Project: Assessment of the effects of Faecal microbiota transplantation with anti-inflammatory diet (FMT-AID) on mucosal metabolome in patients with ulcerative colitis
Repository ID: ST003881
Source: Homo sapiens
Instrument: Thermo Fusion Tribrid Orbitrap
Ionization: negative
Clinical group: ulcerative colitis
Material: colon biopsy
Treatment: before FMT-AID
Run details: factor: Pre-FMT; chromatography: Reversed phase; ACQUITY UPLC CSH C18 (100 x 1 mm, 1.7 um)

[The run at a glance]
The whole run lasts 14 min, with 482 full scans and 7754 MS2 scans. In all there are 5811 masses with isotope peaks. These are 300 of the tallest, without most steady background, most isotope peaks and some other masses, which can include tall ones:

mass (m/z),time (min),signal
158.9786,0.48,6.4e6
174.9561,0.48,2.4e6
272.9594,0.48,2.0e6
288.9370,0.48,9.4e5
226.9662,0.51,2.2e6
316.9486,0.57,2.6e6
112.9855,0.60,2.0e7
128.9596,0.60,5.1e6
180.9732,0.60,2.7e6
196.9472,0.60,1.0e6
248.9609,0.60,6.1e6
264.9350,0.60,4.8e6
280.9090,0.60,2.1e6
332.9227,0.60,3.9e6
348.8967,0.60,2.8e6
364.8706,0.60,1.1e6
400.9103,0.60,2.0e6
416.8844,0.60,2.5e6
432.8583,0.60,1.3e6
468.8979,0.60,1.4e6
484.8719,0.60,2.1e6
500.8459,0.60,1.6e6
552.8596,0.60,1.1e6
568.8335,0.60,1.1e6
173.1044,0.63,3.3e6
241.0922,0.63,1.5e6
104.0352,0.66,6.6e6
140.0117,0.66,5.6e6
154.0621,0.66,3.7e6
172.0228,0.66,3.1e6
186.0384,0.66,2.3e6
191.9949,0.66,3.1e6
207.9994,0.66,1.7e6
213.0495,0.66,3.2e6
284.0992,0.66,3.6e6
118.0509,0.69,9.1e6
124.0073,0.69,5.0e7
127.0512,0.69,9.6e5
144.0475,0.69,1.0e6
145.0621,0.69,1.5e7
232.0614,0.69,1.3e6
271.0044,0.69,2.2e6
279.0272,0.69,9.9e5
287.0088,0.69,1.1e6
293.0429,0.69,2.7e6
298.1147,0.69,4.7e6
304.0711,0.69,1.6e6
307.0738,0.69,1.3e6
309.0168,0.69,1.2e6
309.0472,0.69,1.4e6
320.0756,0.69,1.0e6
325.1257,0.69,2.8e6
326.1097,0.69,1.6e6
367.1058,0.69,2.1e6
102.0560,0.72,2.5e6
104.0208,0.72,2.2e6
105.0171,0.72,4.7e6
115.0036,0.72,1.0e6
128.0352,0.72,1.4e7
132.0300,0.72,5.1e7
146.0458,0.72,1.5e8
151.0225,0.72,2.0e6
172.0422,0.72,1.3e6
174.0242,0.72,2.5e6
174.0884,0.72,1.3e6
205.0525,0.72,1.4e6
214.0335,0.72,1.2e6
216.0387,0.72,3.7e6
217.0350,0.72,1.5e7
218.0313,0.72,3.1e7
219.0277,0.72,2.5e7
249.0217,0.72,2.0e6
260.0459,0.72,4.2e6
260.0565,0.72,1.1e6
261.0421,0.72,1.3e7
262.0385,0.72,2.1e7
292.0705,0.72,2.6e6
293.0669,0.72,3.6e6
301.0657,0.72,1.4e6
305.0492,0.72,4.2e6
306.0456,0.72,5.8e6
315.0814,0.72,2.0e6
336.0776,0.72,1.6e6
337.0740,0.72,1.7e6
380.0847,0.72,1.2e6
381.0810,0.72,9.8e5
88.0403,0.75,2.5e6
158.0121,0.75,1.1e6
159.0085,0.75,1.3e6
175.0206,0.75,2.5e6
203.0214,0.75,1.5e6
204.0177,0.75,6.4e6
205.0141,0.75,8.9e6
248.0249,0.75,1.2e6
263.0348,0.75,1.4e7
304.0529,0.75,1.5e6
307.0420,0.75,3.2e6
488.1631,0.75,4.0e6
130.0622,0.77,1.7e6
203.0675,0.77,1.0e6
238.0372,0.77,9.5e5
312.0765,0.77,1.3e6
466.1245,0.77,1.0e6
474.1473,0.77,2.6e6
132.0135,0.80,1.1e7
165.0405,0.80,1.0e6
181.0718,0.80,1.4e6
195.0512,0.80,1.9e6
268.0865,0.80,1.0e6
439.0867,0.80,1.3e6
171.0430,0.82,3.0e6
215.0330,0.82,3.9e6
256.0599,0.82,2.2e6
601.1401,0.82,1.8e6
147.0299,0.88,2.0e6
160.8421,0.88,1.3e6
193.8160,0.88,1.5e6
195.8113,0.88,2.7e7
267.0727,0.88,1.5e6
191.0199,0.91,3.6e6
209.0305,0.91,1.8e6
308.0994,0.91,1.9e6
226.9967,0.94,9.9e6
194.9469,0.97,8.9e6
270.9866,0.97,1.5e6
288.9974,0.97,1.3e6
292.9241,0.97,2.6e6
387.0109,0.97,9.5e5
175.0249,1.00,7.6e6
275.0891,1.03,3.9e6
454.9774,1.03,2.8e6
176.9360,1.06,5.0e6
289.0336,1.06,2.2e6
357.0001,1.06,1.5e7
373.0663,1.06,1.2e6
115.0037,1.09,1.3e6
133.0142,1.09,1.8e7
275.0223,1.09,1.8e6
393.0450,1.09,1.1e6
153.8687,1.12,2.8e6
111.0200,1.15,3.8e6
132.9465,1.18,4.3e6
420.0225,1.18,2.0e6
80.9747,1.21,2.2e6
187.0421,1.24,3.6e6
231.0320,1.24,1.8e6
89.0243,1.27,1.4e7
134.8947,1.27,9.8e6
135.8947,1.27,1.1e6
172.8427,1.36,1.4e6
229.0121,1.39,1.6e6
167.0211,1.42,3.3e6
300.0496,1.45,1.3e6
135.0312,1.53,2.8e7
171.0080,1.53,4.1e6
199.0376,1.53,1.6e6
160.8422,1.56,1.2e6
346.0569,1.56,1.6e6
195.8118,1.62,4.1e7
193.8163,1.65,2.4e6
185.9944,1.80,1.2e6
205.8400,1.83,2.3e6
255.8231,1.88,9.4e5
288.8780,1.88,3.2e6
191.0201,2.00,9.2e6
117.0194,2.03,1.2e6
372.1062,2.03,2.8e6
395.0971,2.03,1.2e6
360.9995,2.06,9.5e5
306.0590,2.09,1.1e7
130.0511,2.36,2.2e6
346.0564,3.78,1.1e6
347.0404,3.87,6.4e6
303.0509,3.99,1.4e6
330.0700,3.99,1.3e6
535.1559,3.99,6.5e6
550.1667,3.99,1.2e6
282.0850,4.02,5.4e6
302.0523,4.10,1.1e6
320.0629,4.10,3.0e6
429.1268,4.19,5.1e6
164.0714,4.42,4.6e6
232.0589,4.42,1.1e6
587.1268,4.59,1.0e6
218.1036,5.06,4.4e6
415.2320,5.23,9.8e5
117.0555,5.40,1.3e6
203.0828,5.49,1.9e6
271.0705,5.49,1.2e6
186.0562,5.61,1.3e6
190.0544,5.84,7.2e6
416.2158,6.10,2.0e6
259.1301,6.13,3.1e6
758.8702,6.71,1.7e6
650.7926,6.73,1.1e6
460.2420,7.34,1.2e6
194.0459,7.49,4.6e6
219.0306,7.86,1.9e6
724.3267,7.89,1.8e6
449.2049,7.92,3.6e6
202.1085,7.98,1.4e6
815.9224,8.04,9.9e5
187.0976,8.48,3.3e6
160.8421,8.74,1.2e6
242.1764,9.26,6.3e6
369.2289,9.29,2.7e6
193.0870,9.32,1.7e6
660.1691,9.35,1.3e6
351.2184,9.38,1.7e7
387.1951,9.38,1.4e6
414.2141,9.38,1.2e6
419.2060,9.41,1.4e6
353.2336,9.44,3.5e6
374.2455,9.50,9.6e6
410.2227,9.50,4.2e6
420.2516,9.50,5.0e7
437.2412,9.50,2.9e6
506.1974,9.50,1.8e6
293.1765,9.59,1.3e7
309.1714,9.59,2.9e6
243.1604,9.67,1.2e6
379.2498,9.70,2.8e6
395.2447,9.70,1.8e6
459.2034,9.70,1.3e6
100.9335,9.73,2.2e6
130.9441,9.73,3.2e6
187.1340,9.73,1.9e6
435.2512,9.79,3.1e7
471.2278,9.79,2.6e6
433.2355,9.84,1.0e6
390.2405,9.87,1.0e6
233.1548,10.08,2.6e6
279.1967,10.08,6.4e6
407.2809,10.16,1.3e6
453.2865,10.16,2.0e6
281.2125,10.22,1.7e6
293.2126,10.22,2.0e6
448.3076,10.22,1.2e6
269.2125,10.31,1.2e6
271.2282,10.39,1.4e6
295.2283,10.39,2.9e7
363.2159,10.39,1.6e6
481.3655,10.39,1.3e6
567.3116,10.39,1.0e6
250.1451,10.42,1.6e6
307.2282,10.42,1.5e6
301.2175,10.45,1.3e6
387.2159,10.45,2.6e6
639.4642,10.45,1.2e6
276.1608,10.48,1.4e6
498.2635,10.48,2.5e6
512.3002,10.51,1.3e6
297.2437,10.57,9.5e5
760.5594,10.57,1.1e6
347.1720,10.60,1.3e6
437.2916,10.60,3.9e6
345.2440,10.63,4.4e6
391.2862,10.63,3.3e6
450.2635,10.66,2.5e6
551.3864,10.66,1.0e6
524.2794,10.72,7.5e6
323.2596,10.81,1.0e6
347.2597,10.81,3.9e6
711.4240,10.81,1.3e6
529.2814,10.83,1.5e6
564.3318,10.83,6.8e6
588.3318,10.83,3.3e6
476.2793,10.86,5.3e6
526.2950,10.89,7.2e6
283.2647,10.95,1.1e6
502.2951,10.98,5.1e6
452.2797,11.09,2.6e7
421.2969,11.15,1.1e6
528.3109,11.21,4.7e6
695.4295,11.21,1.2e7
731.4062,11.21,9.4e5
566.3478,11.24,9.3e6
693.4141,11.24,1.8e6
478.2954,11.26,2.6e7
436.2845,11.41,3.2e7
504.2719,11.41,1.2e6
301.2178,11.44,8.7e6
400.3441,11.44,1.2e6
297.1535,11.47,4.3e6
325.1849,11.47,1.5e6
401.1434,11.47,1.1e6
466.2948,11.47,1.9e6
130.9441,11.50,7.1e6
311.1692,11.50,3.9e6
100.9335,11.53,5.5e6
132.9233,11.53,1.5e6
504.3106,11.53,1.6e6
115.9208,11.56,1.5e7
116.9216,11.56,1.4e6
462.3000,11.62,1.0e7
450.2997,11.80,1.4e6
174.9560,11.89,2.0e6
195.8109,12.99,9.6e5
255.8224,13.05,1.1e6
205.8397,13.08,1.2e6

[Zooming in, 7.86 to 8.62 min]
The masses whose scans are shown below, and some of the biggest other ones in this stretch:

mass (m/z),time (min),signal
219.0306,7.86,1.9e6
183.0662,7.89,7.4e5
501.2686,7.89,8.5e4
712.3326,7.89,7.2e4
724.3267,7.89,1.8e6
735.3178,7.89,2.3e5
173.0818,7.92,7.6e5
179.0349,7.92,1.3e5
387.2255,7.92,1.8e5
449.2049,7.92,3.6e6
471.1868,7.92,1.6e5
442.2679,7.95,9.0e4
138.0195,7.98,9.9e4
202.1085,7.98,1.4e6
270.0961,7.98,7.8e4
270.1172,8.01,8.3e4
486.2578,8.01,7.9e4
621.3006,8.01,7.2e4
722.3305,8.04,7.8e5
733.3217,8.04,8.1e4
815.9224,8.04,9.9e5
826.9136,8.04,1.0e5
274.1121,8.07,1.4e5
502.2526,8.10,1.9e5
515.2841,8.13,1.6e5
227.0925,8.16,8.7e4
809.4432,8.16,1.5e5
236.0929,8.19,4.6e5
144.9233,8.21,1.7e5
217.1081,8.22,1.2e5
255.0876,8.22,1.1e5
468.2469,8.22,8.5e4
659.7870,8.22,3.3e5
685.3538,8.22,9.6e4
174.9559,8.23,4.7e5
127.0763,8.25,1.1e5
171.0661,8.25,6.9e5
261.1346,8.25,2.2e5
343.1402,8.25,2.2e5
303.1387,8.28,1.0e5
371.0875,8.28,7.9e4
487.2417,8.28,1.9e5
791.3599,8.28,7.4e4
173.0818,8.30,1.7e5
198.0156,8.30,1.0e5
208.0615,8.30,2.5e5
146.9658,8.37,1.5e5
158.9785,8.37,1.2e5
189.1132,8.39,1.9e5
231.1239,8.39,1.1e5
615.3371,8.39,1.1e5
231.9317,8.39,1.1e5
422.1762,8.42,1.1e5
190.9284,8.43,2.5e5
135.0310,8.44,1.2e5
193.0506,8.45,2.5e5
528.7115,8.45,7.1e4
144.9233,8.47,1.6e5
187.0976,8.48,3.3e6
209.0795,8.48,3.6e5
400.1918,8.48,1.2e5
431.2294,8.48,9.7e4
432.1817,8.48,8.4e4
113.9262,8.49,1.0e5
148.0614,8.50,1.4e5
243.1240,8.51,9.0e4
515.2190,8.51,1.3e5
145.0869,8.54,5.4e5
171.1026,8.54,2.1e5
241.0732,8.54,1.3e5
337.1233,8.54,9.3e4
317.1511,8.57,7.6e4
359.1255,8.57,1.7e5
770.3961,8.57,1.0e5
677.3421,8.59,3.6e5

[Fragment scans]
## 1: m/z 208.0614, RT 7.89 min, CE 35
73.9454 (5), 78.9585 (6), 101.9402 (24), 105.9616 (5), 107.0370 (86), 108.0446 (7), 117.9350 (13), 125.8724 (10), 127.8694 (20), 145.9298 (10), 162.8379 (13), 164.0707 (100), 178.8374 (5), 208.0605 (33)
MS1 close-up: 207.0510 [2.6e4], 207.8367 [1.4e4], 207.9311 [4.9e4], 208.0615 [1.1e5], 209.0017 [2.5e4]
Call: Ranked ion formulas (unconfirmed): C10H10NO4- 0.81. If right, neutral C10H11NO4, [M-H]-. Assuming C10H10NO4-: assigned product ions: 164.0707 C9H10NO2-, 108.0446 C6H6NO-. Precursor loses CO2 to 164.0707.

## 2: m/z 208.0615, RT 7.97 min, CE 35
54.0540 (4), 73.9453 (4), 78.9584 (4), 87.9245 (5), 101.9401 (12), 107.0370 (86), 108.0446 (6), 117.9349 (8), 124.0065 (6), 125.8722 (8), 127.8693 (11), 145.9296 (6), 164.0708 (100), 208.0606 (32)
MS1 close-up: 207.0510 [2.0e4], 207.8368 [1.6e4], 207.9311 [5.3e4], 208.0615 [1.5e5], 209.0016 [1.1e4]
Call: Ranked ion formulas (unconfirmed): C10H10NO4- 0.93. If right, neutral C10H11NO4, [M-H]-. Assuming C10H10NO4-: assigned ions: 164.0708 C9H10NO2-, 108.0446 C6H6NO-. Precursor loses CO2 to 164.0708.

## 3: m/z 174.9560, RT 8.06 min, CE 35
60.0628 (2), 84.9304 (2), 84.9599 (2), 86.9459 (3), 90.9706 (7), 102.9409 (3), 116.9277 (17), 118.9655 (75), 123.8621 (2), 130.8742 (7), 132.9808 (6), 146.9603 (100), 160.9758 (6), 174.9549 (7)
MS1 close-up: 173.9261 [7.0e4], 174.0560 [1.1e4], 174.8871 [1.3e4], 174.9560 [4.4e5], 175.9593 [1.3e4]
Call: Reads as calcium adduct ion (CaC3H3O6-).

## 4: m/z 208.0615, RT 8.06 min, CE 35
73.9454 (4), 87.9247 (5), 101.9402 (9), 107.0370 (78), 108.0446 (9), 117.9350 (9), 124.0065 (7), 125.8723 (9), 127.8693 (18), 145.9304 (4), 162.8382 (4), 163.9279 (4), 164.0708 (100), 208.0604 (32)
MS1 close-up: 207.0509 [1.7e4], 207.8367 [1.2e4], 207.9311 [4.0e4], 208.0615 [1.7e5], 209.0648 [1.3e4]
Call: Ranked ion formulas (unconfirmed): C10H10NO4- 0.94. If right, neutral C10H11NO4, [M-H]-. Assuming C10H10NO4-: assigned product ions: 164.0708 C9H10NO2-, 108.0446 C6H6NO-. Precursor loses CO2 to 164.0708.

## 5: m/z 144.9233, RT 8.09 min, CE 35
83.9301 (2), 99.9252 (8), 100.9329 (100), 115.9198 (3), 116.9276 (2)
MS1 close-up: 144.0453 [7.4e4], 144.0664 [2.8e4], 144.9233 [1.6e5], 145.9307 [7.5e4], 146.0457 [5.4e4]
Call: Likely inorganic or metal-containing ion.

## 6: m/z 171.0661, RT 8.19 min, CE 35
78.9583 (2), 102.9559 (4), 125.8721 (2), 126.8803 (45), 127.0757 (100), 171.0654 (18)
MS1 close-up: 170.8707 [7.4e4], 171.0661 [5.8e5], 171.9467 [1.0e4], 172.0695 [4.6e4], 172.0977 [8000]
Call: C8H11O4-; most likely C8H12O4 as [M-H]-. No structure assigned.
Ranked candidates for C8H12O4 [M-H]-: 1,4-Cyclohexanedicarboxylic acid, O=C(O)C1CCC(C(=O)O)CC1, p=0.20; cyclohexane-1,1-dicarboxylic acid, O=C(O)C1(C(=O)O)CCCCC1, p=0.07; 1,2-Cyclohexanedicarboxylic acid, O=C(O)C1CCCCC1C(=O)O, p=0.06; 1,3-Cyclohexanedicarboxylic acid, O=C(O)C1CCCC(C(=O)O)C1, p=0.05; not listed, p=0.62
Peak assignments: 127.0757 = C7H11O2- loss of CO2; 171.0654 = C8H11O4- precursor

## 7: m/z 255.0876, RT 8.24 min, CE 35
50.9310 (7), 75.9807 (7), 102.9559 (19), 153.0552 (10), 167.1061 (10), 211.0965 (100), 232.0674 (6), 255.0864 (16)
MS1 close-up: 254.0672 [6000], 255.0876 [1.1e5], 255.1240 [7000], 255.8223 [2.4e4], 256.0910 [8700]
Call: C12H15O6-; most likely C12H16O6 as [M-H]-. No structure assigned.
Peak assignments: 153.0552 = C8H9O3-; 167.1061 = C10H15O2- loss of C2O4; 211.0965 = C11H15O4- loss of CO2; 255.0864 = C12H15O6- precursor

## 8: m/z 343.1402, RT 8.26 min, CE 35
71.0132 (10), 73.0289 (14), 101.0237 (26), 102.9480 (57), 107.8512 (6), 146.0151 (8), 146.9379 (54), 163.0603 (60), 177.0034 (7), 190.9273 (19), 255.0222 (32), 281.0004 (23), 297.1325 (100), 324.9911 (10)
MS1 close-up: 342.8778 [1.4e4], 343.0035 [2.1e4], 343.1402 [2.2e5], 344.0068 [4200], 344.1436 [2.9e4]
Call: Ion formula C16H23O8-; adduct and structure open.
Peak assignments: 71.0132 = C3H3O2-; 73.0289 = C3H5O2-; 101.0237 = C4H5O3-; 163.0603 = C6H11O5-; 177.0034 = C5H5O7-; 297.1325 = C15H21O6- loss of CH2O2

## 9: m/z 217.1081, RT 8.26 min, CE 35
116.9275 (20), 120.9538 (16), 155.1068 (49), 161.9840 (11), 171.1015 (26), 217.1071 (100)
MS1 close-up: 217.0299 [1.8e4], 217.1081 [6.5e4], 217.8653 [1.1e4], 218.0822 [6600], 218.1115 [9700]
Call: Ion formula C10H17O5-; adduct and structure open.
Peak assignments: 155.1068 = C9H15O2- loss of CH2O3; 171.1015 = C9H15O3- loss of CH2O2; 217.1071 = C10H17O5- precursor

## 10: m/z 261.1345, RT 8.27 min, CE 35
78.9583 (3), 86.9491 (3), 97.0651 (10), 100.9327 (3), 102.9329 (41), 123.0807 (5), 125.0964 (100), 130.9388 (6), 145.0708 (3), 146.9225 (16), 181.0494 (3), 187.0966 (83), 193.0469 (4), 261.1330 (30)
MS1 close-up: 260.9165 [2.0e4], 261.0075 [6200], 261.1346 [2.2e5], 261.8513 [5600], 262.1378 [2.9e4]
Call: Ion formula C12H21O6-; adduct and structure open. Class: Hydroxy acids and derivatives.
Peak assignments: 97.0651 = C6H9O-; 123.0807 = C8H11O-; 125.0964 = C8H13O-; 187.0966 = C9H15O4- loss of C3H6O2; 261.1330 = C12H21O6- precursor

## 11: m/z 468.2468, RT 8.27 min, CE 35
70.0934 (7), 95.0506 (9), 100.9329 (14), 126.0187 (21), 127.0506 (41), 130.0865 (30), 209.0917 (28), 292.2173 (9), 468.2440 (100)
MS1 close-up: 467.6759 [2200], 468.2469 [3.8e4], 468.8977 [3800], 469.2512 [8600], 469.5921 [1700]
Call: C21H34N5O7-; most likely C21H35N5O7 as [M-H]-. No structure assigned. Class: Polypeptides.
Peak assignments: 95.0506 = C6H7O-; 126.0187 = C5H4NO3-; 127.0506 = C5H7N2O2-; 130.0865 = C6H12NO2-; 209.0917 = C10H13N2O3-; 468.2440 = C21H34N5O7- precursor

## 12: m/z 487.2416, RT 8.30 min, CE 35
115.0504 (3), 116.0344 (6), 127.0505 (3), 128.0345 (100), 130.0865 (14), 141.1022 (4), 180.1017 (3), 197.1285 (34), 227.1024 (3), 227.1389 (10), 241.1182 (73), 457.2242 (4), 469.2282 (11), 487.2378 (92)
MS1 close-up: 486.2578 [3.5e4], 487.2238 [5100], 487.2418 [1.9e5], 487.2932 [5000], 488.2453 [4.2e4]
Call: C21H35N4O9-; most likely C21H36N4O9 as [M-H]-. No structure assigned. Class: Carboxylic acids and derivatives.
Peak assignments: 116.0344 = C4H6NO3-; 128.0345 = C5H6NO3-; 130.0865 = C6H12NO2-; 197.1285 = C10H17N2O2-; 227.1389 = C11H19N2O3-; 241.1182 = C11H17N2O4-; 469.2282 = C21H33N4O8- loss of H2O; 487.2378 = C21H35N4O9- precursor

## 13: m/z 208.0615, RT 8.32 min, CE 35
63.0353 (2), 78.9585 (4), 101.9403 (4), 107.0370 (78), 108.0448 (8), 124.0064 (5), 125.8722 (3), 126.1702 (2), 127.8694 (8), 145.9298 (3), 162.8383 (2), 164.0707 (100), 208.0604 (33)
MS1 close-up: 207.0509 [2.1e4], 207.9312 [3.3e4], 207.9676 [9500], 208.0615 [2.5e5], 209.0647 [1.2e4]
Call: [M-H]- of C10H11NO4; best candidate, uncertain: 2-hydroxy-5-(propanoylamino)benzoic acid, CCC(=O)Nc1ccc(O)c(C(=O)O)c1. Class: Benzene and substituted derivatives.
Ranked candidates for C10H11NO4 [M-H]-: 2-hydroxy-5-(propanoylamino)benzoic acid, CCC(=O)Nc1ccc(O)c(C(=O)O)c1, p=0.66; not listed, p=0.34
Peak assignments: 107.0370 = C6H5NO-•; 108.0448 = C6H6NO-; 164.0707 = C9H10NO2- loss of CO2; 208.0604 = C10H10NO4- precursor

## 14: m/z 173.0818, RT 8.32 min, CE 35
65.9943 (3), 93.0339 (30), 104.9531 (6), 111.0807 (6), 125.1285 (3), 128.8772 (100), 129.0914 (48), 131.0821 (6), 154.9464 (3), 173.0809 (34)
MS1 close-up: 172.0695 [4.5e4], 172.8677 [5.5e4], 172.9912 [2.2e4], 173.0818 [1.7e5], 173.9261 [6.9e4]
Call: Tentative composition C8H13O4-.

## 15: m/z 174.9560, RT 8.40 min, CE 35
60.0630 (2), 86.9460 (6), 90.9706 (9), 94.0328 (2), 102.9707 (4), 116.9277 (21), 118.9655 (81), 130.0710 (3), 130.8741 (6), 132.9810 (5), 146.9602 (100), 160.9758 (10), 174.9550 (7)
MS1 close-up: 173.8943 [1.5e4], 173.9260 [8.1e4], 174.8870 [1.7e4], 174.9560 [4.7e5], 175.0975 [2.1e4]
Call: Reads as calcium adduct ion (CaC3H3O6-).

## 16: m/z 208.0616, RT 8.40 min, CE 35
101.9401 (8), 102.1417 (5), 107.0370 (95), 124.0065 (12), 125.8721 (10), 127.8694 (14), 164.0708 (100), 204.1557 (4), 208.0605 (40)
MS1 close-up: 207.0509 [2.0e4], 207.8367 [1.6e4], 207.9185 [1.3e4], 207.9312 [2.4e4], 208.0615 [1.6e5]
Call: [M-H]- of C10H11NO4; best candidate, uncertain: 2-hydroxy-5-(propanoylamino)benzoic acid, CCC(=O)Nc1ccc(O)c(C(=O)O)c1. Class: Benzene and substituted derivatives.
Ranked candidates for C10H11NO4 [M-H]-: 2-hydroxy-5-(propanoylamino)benzoic acid, CCC(=O)Nc1ccc(O)c(C(=O)O)c1, p=0.65; not listed, p=0.35
Peak assignments: 107.0370 = C6H5NO-•; 164.0708 = C9H10NO2- loss of CO2; 208.0605 = C10H10NO4- precursor

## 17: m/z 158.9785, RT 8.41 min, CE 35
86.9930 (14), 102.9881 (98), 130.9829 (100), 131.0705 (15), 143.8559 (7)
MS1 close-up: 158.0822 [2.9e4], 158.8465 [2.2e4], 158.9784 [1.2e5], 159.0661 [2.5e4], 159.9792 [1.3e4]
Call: Reads as magnesium adduct ion (MgC3H3O6-).

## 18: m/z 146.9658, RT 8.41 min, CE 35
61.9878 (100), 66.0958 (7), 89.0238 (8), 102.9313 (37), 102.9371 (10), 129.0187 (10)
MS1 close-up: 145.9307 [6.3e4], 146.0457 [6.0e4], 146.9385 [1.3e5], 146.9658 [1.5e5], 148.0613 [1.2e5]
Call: No annotation. The spectrum may be mixed.

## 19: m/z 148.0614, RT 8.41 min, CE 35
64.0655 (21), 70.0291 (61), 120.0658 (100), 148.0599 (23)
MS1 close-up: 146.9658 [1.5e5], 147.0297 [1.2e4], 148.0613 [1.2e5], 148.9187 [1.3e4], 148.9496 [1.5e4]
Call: Tentative composition C5H10NO4-. This scan alone may not settle the call.
Peak assignments: 70.0291 = C3H4NO- loss of C2H6O3; 120.0658 = C4H10NO3- loss of CO; 148.0599 = C5H10NO4- precursor

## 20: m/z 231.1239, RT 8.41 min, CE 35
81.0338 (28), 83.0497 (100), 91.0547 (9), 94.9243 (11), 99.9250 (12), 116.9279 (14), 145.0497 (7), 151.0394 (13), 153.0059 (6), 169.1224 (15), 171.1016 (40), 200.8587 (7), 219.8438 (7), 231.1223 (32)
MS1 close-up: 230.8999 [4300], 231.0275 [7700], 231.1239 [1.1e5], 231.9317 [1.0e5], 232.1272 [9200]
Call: Ion formula C11H19O5-; adduct and structure open.
Peak assignments: 81.0338 = C5H5O-; 83.0497 = C5H7O-; 91.0547 = C7H7-; 145.0497 = C6H9O4- loss of C5H10O; 151.0394 = C8H7O3-; 169.1224 = C10H17O2- loss of CH2O3; 171.1016 = C9H15O3- loss of C2H4O2; 231.1223 = C11H19O5- precursor

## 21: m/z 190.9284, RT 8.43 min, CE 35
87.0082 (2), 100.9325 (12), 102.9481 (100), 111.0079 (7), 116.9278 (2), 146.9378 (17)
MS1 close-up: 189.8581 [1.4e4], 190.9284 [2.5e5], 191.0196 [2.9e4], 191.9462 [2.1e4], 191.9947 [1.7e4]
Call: Likely inorganic or metal-containing ion.

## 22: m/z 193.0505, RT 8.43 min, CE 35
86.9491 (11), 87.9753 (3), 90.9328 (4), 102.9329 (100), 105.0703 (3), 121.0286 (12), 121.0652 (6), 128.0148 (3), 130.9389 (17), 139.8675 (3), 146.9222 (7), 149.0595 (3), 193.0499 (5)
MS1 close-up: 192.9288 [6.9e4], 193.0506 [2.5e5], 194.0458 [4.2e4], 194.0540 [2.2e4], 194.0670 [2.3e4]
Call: Tentative composition C10H9O4-. Some main peaks are unassigned, so the spectrum may be mixed.

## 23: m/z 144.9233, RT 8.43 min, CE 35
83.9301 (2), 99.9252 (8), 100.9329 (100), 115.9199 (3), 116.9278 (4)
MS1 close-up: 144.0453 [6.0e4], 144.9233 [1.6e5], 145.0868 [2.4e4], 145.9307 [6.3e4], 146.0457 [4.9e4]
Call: Likely inorganic or metal-containing ion.

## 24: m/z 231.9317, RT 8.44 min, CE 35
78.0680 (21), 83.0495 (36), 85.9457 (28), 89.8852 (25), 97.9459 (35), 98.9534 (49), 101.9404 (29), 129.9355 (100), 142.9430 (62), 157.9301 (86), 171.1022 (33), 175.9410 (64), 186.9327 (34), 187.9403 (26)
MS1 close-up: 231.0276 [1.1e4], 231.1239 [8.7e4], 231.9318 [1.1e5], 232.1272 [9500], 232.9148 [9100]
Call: Likely inorganic or metal-containing ion.

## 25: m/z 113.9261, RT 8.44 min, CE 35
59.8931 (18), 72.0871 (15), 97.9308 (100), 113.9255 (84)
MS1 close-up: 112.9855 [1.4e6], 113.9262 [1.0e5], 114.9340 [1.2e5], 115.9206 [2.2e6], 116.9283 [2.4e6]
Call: Likely inorganic or metal-containing ion. This scan alone may not settle the call.

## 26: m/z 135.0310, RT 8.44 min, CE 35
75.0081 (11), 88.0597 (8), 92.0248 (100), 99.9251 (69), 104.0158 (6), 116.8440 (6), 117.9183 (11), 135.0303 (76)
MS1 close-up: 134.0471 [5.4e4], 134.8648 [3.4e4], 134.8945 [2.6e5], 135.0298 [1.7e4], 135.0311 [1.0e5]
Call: Precursor loses HNCO to 92.0248. The spectrum may be mixed.

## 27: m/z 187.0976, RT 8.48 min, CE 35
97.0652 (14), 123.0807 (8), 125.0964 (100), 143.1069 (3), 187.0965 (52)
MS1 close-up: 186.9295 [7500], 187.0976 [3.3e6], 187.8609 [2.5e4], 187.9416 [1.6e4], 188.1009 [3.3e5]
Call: Ion formula C9H15O4-; adduct and structure open. Class: Fatty Acyls.
Peak assignments: 97.0652 = C6H9O- loss of C3H6O3; 123.0807 = C8H11O- loss of CH2O2 + H2O; 125.0964 = C8H13O- loss of CH2O3; 187.0965 = C9H15O4- precursor

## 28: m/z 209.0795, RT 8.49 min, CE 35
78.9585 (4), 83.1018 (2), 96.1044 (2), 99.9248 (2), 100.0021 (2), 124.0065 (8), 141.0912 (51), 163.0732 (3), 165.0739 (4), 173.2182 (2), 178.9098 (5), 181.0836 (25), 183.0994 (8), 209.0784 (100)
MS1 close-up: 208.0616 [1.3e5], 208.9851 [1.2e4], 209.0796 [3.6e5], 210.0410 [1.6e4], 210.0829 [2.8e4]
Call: Ion formula C9H14NaO4-; adduct and structure open. Another ion of the same compound would help confirm this.
Peak assignments: 141.0912 = C8H13O2- loss of CHNaO2; 163.0732 = C8H12NaO2- loss of CH2O2; 181.0836 = C8H14NaO3- loss of CO; 209.0784 = C9H14NaO4- precursor

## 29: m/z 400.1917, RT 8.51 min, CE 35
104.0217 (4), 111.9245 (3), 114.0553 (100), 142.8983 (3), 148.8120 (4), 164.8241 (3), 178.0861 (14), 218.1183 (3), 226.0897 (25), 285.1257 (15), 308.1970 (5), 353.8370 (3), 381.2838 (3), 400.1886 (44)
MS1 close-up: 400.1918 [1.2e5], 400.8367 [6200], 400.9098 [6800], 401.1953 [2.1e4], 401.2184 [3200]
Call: C18H30N3O5S-; most likely C18H31N3O5S as [M-H]-. No structure assigned. Class: Carboxylic acids and derivatives.
Ranked candidates for C18H31N3O5S [M-H]-: CSCCC(NC(C)=O)C(=O)NC(CC(C)C)C(=O)N1CCCC1C(=O)O (in silico), p=0.13; CCC(C)C(NC(=O)C(CCSC)NC(C)=O)C(=O)N1CCCC1C(=O)O (in silico), p=0.05; not listed, p=0.82
Peak assignments: 114.0553 = C5H8NO2-; 178.0861 = C10H12NO2-; 226.0897 = C11H16NO2S-; 285.1257 = C13H21N2O3S-; 308.1970 = C16H26N3O3- loss of C2H4O2S; 400.1886 = C18H30N3O5S- precursor

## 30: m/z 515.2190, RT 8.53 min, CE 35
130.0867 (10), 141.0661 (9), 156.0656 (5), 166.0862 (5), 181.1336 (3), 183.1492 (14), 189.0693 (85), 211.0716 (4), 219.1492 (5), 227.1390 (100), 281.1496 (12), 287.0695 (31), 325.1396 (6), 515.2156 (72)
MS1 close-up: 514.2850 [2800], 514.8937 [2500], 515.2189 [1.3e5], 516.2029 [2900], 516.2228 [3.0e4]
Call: Ranked ion formulas (unconfirmed): C30H31N2O6- 0.44; C22H35N4O8S- 0.11.

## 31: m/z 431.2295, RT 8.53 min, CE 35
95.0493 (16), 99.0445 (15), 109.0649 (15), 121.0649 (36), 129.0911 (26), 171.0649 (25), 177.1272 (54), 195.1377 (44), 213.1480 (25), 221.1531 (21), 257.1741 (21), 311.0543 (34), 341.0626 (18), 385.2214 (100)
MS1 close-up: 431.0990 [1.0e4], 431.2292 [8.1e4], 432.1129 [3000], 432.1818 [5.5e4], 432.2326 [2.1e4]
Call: Ion formula C21H35O9-; adduct and structure open.
Peak assignments: 95.0493 = C6H7O-; 99.0445 = C5H7O2-; 109.0649 = C7H9O-; 121.0649 = C8H9O-; 129.0911 = C7H13O2-; 171.0649 = C8H11O4-; 177.1272 = C12H17O-; 195.1377 = C12H19O2-; 213.1480 = C12H21O3-; 221.1531 = C14H21O2-; 257.1741 = C14H25O4-; 385.2214 = C20H33O7- loss of CH2O2

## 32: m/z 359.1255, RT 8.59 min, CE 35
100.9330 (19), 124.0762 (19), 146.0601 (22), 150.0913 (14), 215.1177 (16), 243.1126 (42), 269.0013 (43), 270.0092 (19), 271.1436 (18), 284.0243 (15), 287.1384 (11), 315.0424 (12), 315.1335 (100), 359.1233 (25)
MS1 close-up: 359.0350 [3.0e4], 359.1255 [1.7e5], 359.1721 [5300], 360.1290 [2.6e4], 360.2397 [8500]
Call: C18H19N2O6-; most likely C18H20N2O6 as [M-H]-. No structure assigned. Class: Tetrapyrroles and derivatives.
Ranked candidates for C18H20N2O6 [M-H]-: CC1=C(CCC(=O)O)C(=Cc2[nH]c(C=O)c(C)c2CCC(=O)O)NC1=O (in silico), p=0.12; not listed, p=0.88
Peak assignments: 124.0762 = C7H10NO-; 146.0601 = C9H8NO-; 150.0913 = C9H12NO-; 215.1177 = C13H15N2O-; 243.1126 = C14H15N2O2-; 271.1436 = C16H19N2O2- loss of C2O4; 287.1384 = C16H19N2O3- loss of C2O3; 315.1335 = C17H19N2O4- loss of CO2; 359.1233 = C18H19N2O6- precursor

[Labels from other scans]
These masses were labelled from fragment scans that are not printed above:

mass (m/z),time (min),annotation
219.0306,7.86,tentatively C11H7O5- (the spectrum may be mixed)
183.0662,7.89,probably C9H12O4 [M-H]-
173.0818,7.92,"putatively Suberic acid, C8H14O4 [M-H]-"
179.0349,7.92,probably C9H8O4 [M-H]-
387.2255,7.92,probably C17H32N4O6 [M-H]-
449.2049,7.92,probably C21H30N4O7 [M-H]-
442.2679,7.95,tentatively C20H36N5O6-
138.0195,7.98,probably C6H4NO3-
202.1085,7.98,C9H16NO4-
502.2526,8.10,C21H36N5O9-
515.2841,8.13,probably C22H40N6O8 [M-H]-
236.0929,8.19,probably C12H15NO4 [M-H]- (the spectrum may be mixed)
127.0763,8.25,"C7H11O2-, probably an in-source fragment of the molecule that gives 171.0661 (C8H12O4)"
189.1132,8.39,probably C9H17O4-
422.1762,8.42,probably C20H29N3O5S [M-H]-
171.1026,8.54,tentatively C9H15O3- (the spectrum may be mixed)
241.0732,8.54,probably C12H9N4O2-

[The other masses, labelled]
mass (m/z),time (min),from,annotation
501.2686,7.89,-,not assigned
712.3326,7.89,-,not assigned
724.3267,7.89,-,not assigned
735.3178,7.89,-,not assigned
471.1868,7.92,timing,probably [M+Na-2H]- of the molecule that gives 449.2049 (C21H30N4O7)
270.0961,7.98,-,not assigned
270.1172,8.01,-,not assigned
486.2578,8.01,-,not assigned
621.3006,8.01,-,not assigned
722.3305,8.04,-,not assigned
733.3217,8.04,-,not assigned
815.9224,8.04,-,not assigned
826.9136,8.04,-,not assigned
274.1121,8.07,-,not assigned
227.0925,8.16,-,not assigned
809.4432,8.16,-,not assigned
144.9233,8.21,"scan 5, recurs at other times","probably an inorganic or metal-containing ion (perhaps background, or a peak's tail)"
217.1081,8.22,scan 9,C10H17O5-
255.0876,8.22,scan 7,probably C12H16O6 [M-H]-
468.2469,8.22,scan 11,probably C21H35N5O7 [M-H]-
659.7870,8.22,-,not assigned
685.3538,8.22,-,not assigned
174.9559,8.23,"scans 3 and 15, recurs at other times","probably a calcium adduct ion (perhaps background, or a peak's tail)"
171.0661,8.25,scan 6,probably C8H12O4 [M-H]-
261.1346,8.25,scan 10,C12H21O6-
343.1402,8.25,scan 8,C16H23O8-
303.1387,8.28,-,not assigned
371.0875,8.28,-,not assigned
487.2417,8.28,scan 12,probably C21H36N4O9 [M-H]-
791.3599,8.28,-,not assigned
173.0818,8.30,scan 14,tentatively C8H13O4-
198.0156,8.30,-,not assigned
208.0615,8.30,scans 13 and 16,"tentatively 2-hydroxy-5-(propanoylamino)benzoic acid, C10H11NO4 [M-H]-"
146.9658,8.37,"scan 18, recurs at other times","not assigned (perhaps background, or a peak's tail)"
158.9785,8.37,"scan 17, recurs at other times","probably a magnesium adduct ion (perhaps background, or a peak's tail)"
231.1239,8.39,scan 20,C11H19O5-
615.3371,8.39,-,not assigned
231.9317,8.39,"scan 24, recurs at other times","probably an inorganic or metal-containing ion (perhaps background, or a peak's tail)"
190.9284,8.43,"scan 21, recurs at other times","probably an inorganic or metal-containing ion (perhaps background, or a peak's tail)"
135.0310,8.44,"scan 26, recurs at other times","not assigned (perhaps background, or a peak's tail)"
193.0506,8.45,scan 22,tentatively C10H9O4- (the spectrum may be mixed)
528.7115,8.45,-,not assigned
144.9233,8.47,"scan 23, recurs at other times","probably an inorganic or metal-containing ion (perhaps background, or a peak's tail)"
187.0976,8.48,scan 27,C9H15O4-
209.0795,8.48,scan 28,probably C9H14NaO4-
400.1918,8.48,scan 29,probably C18H31N3O5S [M-H]-
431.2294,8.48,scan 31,C21H35O9-
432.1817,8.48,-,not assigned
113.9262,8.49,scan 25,probably an inorganic or metal-containing ion
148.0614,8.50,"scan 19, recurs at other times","tentatively C5H10NO4- (perhaps background, or a peak's tail)"
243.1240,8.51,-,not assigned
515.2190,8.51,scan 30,not assigned
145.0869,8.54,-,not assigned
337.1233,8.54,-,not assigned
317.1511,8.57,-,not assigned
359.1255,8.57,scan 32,probably C18H20N2O6 [M-H]-
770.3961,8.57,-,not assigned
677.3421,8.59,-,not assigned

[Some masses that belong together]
- At 7.92 min, 2 masses probably come from one molecule, C21H30N4O7: 449.2049 [M-H]- and 471.1868 [M+Na-2H]-.
- At 8.25 min, 2 masses probably come from one molecule, C8H12O4: 171.0661 [M-H]- and 127.0763 fragment.